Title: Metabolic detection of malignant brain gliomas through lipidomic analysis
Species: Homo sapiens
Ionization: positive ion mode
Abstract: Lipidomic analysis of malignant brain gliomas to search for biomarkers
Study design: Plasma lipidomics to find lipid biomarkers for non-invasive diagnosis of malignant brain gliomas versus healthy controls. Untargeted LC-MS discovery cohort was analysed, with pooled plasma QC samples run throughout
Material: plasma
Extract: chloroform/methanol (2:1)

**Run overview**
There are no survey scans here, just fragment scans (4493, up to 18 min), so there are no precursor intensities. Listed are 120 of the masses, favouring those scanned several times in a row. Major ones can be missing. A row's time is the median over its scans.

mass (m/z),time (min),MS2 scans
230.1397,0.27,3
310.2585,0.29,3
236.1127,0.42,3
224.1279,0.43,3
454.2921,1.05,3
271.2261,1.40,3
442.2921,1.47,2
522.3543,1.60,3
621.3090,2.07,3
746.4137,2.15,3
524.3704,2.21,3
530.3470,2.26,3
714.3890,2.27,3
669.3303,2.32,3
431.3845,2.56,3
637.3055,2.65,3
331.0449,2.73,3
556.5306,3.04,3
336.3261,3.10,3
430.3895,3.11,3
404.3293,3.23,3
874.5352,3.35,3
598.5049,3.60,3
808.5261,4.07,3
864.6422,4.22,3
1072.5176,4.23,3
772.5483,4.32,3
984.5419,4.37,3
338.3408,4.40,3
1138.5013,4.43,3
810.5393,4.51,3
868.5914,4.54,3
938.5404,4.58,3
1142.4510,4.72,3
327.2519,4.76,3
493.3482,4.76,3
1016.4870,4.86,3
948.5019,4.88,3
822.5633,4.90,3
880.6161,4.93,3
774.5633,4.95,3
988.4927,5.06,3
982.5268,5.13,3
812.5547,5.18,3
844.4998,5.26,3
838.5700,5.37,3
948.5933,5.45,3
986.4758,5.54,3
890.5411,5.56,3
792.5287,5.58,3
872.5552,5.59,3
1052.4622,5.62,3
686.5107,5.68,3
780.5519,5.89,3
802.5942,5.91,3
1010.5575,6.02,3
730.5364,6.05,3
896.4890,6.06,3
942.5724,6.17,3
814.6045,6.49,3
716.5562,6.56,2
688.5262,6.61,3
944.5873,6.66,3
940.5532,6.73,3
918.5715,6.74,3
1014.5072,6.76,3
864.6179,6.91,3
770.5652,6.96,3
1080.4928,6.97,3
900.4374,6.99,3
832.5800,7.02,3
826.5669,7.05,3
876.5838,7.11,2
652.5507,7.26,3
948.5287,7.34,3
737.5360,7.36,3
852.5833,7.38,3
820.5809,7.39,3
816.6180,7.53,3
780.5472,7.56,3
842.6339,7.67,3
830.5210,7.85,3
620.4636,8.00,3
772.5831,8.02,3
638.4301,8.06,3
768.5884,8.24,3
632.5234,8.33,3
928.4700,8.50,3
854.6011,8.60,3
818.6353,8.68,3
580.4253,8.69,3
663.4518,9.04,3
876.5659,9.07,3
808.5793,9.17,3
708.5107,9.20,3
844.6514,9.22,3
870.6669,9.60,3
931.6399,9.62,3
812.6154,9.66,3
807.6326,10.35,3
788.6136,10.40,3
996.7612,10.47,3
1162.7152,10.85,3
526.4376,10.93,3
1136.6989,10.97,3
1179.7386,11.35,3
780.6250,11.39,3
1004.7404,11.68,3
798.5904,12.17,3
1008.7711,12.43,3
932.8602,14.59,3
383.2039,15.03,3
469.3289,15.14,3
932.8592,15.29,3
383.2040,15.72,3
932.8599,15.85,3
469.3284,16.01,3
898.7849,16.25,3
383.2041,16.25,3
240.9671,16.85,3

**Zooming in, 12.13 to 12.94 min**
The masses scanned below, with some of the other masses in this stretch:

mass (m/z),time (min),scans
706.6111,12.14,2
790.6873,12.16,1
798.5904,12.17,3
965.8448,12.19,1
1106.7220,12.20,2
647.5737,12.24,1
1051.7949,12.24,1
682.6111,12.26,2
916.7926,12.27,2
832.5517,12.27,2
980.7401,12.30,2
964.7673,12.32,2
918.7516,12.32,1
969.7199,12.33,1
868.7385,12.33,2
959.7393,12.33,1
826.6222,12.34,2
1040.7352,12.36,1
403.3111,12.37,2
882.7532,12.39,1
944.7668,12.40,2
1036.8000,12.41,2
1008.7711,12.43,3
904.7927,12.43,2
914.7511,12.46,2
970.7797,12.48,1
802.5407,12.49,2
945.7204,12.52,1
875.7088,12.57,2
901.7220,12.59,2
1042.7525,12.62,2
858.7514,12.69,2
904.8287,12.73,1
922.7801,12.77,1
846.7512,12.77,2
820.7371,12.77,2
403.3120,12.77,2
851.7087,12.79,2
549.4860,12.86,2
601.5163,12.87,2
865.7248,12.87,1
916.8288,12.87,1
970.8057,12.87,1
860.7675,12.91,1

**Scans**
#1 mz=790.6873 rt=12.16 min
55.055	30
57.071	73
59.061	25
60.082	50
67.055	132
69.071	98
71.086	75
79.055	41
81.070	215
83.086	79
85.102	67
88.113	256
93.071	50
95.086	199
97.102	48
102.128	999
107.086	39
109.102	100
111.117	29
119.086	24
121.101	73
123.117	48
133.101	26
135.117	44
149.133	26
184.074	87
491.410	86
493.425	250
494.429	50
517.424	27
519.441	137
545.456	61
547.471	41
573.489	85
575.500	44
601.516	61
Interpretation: Composition C49H92NO6+; not identified further. Estimated probability 0.95. Class: Glycerolipids.
Assigned peaks: m/z 57.071 C4H9+; m/z 67.055 C5H7+; m/z 69.071 C5H9+; m/z 71.086 C5H11+; m/z 79.055 C6H7+; m/z 81.070 C6H9+; m/z 83.086 C6H11+; m/z 85.102 C6H13+; m/z 93.071 C7H9+; m/z 95.086 C7H11+; m/z 97.102 C7H13+; m/z 109.102 C8H13+; m/z 121.101 C9H13+; m/z 123.117 C9H15+; m/z 135.117 C10H15+; m/z 491.410 C31H55O4+; m/z 493.425 C31H57O4+; m/z 519.441 C33H59O4+; m/z 545.456 C35H61O4+; m/z 547.471 C35H63O4+; m/z 573.489 C37H65O4+

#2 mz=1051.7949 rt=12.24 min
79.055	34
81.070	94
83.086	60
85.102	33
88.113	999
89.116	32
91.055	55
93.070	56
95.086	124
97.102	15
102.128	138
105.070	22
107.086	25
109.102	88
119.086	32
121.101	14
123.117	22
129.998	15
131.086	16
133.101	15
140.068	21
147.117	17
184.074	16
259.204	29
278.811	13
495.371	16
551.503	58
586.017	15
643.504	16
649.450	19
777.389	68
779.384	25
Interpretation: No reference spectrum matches. No confident formula. Fragments with one fitting formula: 109.102 C8H13+, 102.128 C6H16N+, 95.086 C7H11+, 93.070 C7H9+, 91.055 C7H7+, 88.113 C5H14N+, 83.086 C6H11+, 81.070 C6H9+.

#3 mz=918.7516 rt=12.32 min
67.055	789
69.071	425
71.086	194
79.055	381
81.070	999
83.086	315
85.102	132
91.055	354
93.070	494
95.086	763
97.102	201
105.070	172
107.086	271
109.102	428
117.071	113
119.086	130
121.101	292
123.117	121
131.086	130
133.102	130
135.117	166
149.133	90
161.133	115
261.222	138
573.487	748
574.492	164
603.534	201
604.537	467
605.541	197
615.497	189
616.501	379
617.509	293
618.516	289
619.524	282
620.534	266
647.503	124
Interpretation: Ion formula probably C59H100NO6+.
Assigned peaks: m/z 67.055 C5H7+; m/z 69.071 C5H9+; m/z 71.086 C5H11+; m/z 79.055 C6H7+; m/z 81.070 C6H9+; m/z 83.086 C6H11+; m/z 85.102 C6H13+; m/z 91.055 C7H7+; m/z 93.070 C7H9+; m/z 95.086 C7H11+; m/z 97.102 C7H13+; m/z 105.070 C8H9+; m/z 107.086 C8H11+; m/z 109.102 C8H13+; m/z 117.071 C9H9+; m/z 119.086 C9H11+; m/z 121.101 C9H13+; m/z 123.117 C9H15+; m/z 131.086 C10H11+; m/z 133.102 C10H13+; m/z 135.117 C10H15+; m/z 149.133 C11H17+; m/z 161.133 C12H17+; m/z 261.222 C18H29O+; m/z 573.487 C37H65O4+; m/z 603.534 C39H71O4+; m/z 647.503 C43H67O4+

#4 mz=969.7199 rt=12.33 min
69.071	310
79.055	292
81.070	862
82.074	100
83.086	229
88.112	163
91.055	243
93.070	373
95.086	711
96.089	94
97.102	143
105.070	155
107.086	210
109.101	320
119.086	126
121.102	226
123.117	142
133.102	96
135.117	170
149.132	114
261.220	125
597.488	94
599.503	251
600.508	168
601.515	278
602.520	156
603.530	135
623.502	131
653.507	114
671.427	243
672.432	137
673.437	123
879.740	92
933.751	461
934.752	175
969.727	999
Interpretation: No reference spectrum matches. No confident formula. Neutral losses: HCl to 933.751. Fragments with one fitting formula: 149.132 C11H17+, 135.117 C10H15+, 133.102 C10H13+, 123.117 C9H15+, 121.102 C9H13+, 119.086 C9H11+, 109.101 C8H13+, 107.086 C8H11+, 105.070 C8H9+, 97.102 C7H13+, 95.086 C7H11+, 93.070 C7H9+, 91.055 C7H7+, 88.112 C5H14N+, 83.086 C6H11+, 81.070 C6H9+, 79.055 C6H7+, 69.071 C5H9+. Possible markers: 91.055 (benzyl or tropylium).

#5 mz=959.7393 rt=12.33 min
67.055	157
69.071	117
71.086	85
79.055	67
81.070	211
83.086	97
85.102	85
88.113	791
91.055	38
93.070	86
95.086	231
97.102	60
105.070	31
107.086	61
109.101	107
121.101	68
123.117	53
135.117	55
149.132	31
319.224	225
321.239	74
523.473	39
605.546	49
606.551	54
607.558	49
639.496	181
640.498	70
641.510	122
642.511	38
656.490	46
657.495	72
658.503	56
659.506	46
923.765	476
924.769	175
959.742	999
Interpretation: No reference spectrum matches. No confident formula. Neutral losses: HCl to 923.765. Fragments with one fitting formula: 135.117 C10H15+, 123.117 C9H15+, 121.101 C9H13+, 109.101 C8H13+, 107.086 C8H11+, 97.102 C7H13+, 95.086 C7H11+, 93.070 C7H9+, 88.113 C5H14N+, 85.102 C6H13+, 83.086 C6H11+, 81.070 C6H9+, 79.055 C6H7+, 71.086 C5H11+, 69.071 C5H9+, 67.055 C5H7+.

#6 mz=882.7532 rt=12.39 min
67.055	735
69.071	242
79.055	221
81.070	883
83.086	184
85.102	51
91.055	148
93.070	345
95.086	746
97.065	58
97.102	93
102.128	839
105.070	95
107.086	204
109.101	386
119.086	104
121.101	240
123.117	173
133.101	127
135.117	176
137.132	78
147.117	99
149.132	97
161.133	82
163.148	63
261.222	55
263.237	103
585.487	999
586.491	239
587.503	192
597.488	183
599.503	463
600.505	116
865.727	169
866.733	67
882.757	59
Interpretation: Composition C56H100NO6+; not identified further. Estimated probability 0.99. Class: Glycerolipids.
Assigned peaks: m/z 67.055 C5H7+; m/z 69.071 C5H9+; m/z 79.055 C6H7+; m/z 81.070 C6H9+; m/z 83.086 C6H11+; m/z 85.102 C6H13+; m/z 91.055 C7H7+; m/z 93.070 C7H9+; m/z 95.086 C7H11+; m/z 97.065 C6H9O+; m/z 97.102 C7H13+; m/z 105.070 C8H9+; m/z 107.086 C8H11+; m/z 109.101 C8H13+; m/z 119.086 C9H11+; m/z 121.101 C9H13+; m/z 123.117 C9H15+; m/z 133.101 C10H13+; m/z 135.117 C10H15+; m/z 137.132 C10H17+; m/z 147.117 C11H15+; m/z 149.132 C11H17+; m/z 161.133 C12H17+; m/z 163.148 C12H19+; m/z 261.222 C18H29O+; m/z 263.237 C18H31O+; m/z 585.487 C38H65O4+; m/z 587.503 C38H67O4+; m/z 597.488 C39H65O4+; m/z 599.503 C39H67O4+; m/z 865.727 C56H97O6+ (loss of NH3); m/z 882.757 C56H100NO6+ (precursor)

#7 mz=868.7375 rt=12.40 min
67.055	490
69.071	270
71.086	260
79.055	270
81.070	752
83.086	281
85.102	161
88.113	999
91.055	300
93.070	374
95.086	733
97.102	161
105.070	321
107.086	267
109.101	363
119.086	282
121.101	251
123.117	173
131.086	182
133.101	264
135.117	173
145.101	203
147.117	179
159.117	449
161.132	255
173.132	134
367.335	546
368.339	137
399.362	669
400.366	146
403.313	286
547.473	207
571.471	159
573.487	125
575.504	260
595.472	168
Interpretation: Composition C55H98NO6+; not identified further. Estimated probability 0.99. Class: Glycerolipids.
Assigned peaks: m/z 67.055 C5H7+; m/z 69.071 C5H9+; m/z 71.086 C5H11+; m/z 79.055 C6H7+; m/z 81.070 C6H9+; m/z 83.086 C6H11+; m/z 85.102 C6H13+; m/z 91.055 C7H7+; m/z 93.070 C7H9+; m/z 95.086 C7H11+; m/z 97.102 C7H13+; m/z 105.070 C8H9+; m/z 107.086 C8H11+; m/z 109.101 C8H13+; m/z 119.086 C9H11+; m/z 121.101 C9H13+; m/z 123.117 C9H15+; m/z 131.086 C10H11+; m/z 133.101 C10H13+; m/z 135.117 C10H15+; m/z 145.101 C11H13+; m/z 147.117 C11H15+; m/z 159.117 C12H15+; m/z 161.132 C12H17+; m/z 173.132 C13H17+; m/z 367.335 C27H43+; m/z 399.362 C28H47O+; m/z 547.473 C35H63O4+; m/z 571.471 C37H63O4+; m/z 573.487 C37H65O4+; m/z 575.504 C37H67O4+; m/z 595.472 C39H63O4+

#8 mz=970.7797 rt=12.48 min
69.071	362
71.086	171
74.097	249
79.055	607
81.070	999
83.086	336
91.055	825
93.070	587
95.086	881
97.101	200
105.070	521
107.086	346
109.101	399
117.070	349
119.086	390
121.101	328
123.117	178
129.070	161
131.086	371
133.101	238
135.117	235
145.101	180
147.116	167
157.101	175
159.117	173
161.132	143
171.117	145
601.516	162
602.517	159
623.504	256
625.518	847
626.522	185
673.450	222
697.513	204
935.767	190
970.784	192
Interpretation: Composition C63H104NO6+; not identified further. Estimated probability 1.00. Class: Glycerolipids.
Assigned peaks: m/z 69.071 C5H9+; m/z 71.086 C5H11+; m/z 79.055 C6H7+; m/z 81.070 C6H9+; m/z 83.086 C6H11+; m/z 91.055 C7H7+; m/z 93.070 C7H9+; m/z 95.086 C7H11+; m/z 97.101 C7H13+; m/z 105.070 C8H9+; m/z 107.086 C8H11+; m/z 109.101 C8H13+; m/z 117.070 C9H9+; m/z 119.086 C9H11+; m/z 121.101 C9H13+; m/z 123.117 C9H15+; m/z 129.070 C10H9+; m/z 131.086 C10H11+; m/z 133.101 C10H13+; m/z 135.117 C10H15+; m/z 145.101 C11H13+; m/z 147.116 C11H15+; m/z 157.101 C12H13+; m/z 159.117 C12H15+; m/z 161.132 C12H17+; m/z 171.117 C13H15+; m/z 602.517 C38H68NO4+; m/z 623.504 C41H67O4+; m/z 625.518 C41H69O4+; m/z 673.450 C43H61O6+; m/z 970.784 C63H104NO6+ (precursor)

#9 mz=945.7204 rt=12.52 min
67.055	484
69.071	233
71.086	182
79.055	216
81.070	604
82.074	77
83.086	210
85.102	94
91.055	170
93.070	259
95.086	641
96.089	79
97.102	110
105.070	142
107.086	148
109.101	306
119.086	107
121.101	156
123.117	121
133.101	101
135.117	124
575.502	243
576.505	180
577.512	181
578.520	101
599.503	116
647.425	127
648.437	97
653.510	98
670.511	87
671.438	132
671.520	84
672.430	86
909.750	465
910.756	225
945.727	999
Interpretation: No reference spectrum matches. No confident formula. Neutral losses: HCl to 909.750. Fragments with one fitting formula: 135.117 C10H15+, 133.101 C10H13+, 123.117 C9H15+, 121.101 C9H13+, 119.086 C9H11+, 109.101 C8H13+, 107.086 C8H11+, 105.070 C8H9+, 97.102 C7H13+, 95.086 C7H11+, 93.070 C7H9+, 91.055 C7H7+, 85.102 C6H13+, 83.086 C6H11+, 81.070 C6H9+, 79.055 C6H7+, 71.086 C5H11+, 69.071 C5H9+, 67.055 C5H7+. Possible markers: 91.055 (benzyl or tropylium).

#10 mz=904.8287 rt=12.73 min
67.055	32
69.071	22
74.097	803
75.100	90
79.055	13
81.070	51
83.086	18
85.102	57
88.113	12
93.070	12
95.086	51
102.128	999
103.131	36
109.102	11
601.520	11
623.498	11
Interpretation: Composition C57H110NO6+; not identified further. Estimated probability 0.96. Class: Glycerolipids.
Assigned peaks: m/z 81.070 C6H9+; m/z 85.102 C6H13+; m/z 95.086 C7H11+

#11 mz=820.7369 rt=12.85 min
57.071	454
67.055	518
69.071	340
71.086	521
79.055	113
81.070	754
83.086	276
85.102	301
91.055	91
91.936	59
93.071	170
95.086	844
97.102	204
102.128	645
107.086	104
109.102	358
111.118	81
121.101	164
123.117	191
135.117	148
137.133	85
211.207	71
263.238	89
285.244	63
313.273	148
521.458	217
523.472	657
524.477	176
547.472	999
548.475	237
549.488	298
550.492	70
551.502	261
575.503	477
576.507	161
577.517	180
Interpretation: Composition C51H98NO6+; not identified further. Estimated probability 1.00. Class: Glycerolipids.
Assigned peaks: m/z 57.071 C4H9+; m/z 67.055 C5H7+; m/z 69.071 C5H9+; m/z 71.086 C5H11+; m/z 79.055 C6H7+; m/z 81.070 C6H9+; m/z 83.086 C6H11+; m/z 85.102 C6H13+; m/z 91.055 C7H7+; m/z 93.071 C7H9+; m/z 95.086 C7H11+; m/z 97.102 C7H13+; m/z 107.086 C8H11+; m/z 109.102 C8H13+; m/z 111.118 C8H15+; m/z 121.101 C9H13+; m/z 123.117 C9H15+; m/z 135.117 C10H15+; m/z 137.133 C10H17+; m/z 211.207 C14H27O+; m/z 263.238 C18H31O+; m/z 285.244 C17H33O3+; m/z 521.458 C33H61O4+; m/z 523.472 C33H63O4+; m/z 547.472 C35H63O4+; m/z 549.488 C35H65O4+; m/z 551.502 C35H67O4+; m/z 575.503 C37H67O4+

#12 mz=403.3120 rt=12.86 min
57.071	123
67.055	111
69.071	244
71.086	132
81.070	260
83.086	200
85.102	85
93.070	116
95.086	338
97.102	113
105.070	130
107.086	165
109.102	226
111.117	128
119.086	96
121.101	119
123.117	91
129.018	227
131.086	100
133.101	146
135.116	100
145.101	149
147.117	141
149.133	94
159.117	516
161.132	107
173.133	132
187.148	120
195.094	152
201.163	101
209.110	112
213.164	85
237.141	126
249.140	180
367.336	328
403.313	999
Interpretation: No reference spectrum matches. Formula candidates: C27H44Cl+ 0.12. Neutral losses: HCl to 367.336. Fragments with one fitting formula: 173.133 C13H17+, 161.132 C12H17+, 159.117 C12H15+, 149.133 C11H17+, 147.117 C11H15+, 145.101 C11H13+, 135.116 C10H15+, 133.101 C10H13+, 131.086 C10H11+, 123.117 C9H15+, 121.101 C9H13+, 119.086 C9H11+, 111.117 C8H15+, 109.102 C8H13+, 107.086 C8H11+, 105.070 C8H9+, 97.102 C7H13+, 95.086 C7H11+, 93.070 C7H9+, 85.102 C6H13+, 83.086 C6H11+, 81.070 C6H9+, 71.086 C5H11+, 69.071 C5H9+, 67.055 C5H7+, 57.071 C4H9+.

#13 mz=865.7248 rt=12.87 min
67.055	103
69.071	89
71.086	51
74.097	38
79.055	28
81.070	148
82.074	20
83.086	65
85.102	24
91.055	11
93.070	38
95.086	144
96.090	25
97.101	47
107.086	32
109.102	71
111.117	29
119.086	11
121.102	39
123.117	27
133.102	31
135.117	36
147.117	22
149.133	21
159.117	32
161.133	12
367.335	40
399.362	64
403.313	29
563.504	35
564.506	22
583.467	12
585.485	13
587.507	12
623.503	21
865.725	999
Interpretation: Likely formula C54H98O6 ([M+Na]+, ion C54H98NaO6+). Estimated probability 0.91. Class: Glycerolipids.
Assigned peaks: m/z 67.055 C5H7+; m/z 69.071 C5H9+; m/z 71.086 C5H11+; m/z 79.055 C6H7+; m/z 81.070 C6H9+; m/z 83.086 C6H11+; m/z 85.102 C6H13+; m/z 91.055 C7H7+; m/z 93.070 C7H9+; m/z 95.086 C7H11+; m/z 97.101 C7H13+; m/z 107.086 C8H11+; m/z 109.102 C8H13+; m/z 111.117 C8H15+; m/z 119.086 C9H11+; m/z 121.102 C9H13+; m/z 123.117 C9H15+; m/z 133.102 C10H13+; m/z 135.117 C10H15+; m/z 147.117 C11H15+; m/z 149.133 C11H17+; m/z 159.117 C12H15+; m/z 161.133 C12H17+; m/z 585.485 C36H66NaO4+; m/z 587.507 C38H67O4+; m/z 623.503 C39H68NaO4+; m/z 865.725 C54H98NaO6+ (precursor)

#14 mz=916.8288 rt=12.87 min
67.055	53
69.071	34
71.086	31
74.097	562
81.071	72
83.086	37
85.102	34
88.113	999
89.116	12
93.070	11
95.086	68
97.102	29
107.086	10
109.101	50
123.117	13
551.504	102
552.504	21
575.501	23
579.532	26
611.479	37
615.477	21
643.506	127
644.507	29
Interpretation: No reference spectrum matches. No confident formula. Fragments with one fitting formula: 95.086 C7H11+, 88.113 C5H14N+, 81.071 C6H9+, 74.097 C4H12N+, 67.055 C5H7+.

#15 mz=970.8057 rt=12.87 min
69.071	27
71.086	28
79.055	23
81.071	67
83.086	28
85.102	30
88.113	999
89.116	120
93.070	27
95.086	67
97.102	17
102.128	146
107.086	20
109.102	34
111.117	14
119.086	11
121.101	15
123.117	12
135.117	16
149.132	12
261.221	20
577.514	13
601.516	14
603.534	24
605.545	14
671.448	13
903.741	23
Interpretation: Ion formula probably C58H109NNaO8+. Another ion of the same compound would help confirm this. Estimated probability 0.90.
Assigned peaks: m/z 81.071 C6H9+; m/z 88.113 C5H14N+; m/z 95.086 C7H11+; m/z 102.128 C6H16N+

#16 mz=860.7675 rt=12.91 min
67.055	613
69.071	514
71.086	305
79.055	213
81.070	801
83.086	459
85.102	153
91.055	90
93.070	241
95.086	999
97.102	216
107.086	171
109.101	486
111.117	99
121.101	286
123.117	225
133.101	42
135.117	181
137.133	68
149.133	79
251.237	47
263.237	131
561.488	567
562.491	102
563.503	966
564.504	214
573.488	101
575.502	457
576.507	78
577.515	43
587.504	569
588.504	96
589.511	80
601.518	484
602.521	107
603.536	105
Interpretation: Elutes with scan 13, and together they fit one molecule, C54H98O6, as [M+Na]+ there and [M+NH4]+ here. Lipid: TG 51:3 (C54H98O6, [M+NH4]+).
Assigned peaks: m/z 67.055 C5H7+; m/z 69.071 C5H9+; m/z 71.086 C5H11+; m/z 79.055 C6H7+; m/z 81.070 C6H9+; m/z 83.086 C6H11+; m/z 85.102 C6H13+; m/z 91.055 C7H7+; m/z 93.070 C7H9+; m/z 95.086 C7H11+; m/z 97.102 C7H13+; m/z 107.086 C8H11+; m/z 109.101 C8H13+; m/z 111.117 C8H15+; m/z 121.101 C9H13+; m/z 123.117 C9H15+; m/z 133.101 C10H13+; m/z 135.117 C10H15+; m/z 137.133 C10H17+; m/z 149.133 C11H17+; m/z 251.237 C17H31O+; m/z 263.237 C18H31O+; m/z 561.488 C36H65O4+; m/z 563.503 C36H67O4+; m/z 573.488 C37H65O4+; m/z 575.502 C37H67O4+; m/z 587.504 C38H67O4+; m/z 601.518 C39H69O4+; m/z 603.536 C39H71O4+

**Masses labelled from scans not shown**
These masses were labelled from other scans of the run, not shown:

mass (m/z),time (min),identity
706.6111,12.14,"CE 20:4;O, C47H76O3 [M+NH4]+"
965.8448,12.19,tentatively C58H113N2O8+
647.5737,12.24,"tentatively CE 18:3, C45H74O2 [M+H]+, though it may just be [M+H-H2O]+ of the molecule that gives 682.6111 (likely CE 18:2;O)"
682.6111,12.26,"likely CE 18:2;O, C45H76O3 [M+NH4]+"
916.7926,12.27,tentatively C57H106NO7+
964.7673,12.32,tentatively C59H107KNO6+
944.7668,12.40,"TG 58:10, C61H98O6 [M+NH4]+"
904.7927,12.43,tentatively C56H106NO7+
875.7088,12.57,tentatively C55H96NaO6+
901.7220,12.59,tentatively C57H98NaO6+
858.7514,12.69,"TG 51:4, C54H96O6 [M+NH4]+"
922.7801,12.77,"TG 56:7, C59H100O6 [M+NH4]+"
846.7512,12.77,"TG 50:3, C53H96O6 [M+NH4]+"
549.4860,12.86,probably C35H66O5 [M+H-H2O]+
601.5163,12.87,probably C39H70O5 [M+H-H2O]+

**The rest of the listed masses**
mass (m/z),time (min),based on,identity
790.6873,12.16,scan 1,C49H92NO6+
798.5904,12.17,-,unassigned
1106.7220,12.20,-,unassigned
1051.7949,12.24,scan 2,unassigned
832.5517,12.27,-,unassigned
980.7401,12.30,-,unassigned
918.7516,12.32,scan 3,tentatively C59H100NO6+
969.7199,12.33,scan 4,unassigned
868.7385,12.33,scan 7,C55H98NO6+
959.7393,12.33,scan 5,unassigned
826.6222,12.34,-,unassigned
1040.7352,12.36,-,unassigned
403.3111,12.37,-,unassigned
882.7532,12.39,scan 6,C56H100NO6+
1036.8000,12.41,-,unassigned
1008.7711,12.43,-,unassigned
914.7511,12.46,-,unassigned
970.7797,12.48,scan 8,C63H104NO6+
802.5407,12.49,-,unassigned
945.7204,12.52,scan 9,unassigned
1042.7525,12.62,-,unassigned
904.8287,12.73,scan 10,C57H110NO6+
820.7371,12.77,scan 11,C51H98NO6+
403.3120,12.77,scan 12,unassigned
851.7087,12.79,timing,probably [M+Na]+ of the molecule that gives 846.7512 (TG 50:3)
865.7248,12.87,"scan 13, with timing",probably [M+Na]+ of the molecule that gives 860.7675 (TG 51:3)
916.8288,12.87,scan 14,unassigned
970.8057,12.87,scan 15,tentatively C58H109NNaO8+
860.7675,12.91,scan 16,"TG 51:3, C54H98O6 [M+NH4]+"

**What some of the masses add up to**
- At 12.77 min, 2 masses probably come from one molecule, TG 50:3 (C53H96O6): 846.7512 [M+NH4]+ and 851.7087 [M+Na]+.
- At 12.91 min, 2 masses probably come from one molecule, TG 51:3 (C54H98O6): 860.7675 [M+NH4]+ and 865.7248 [M+Na]+.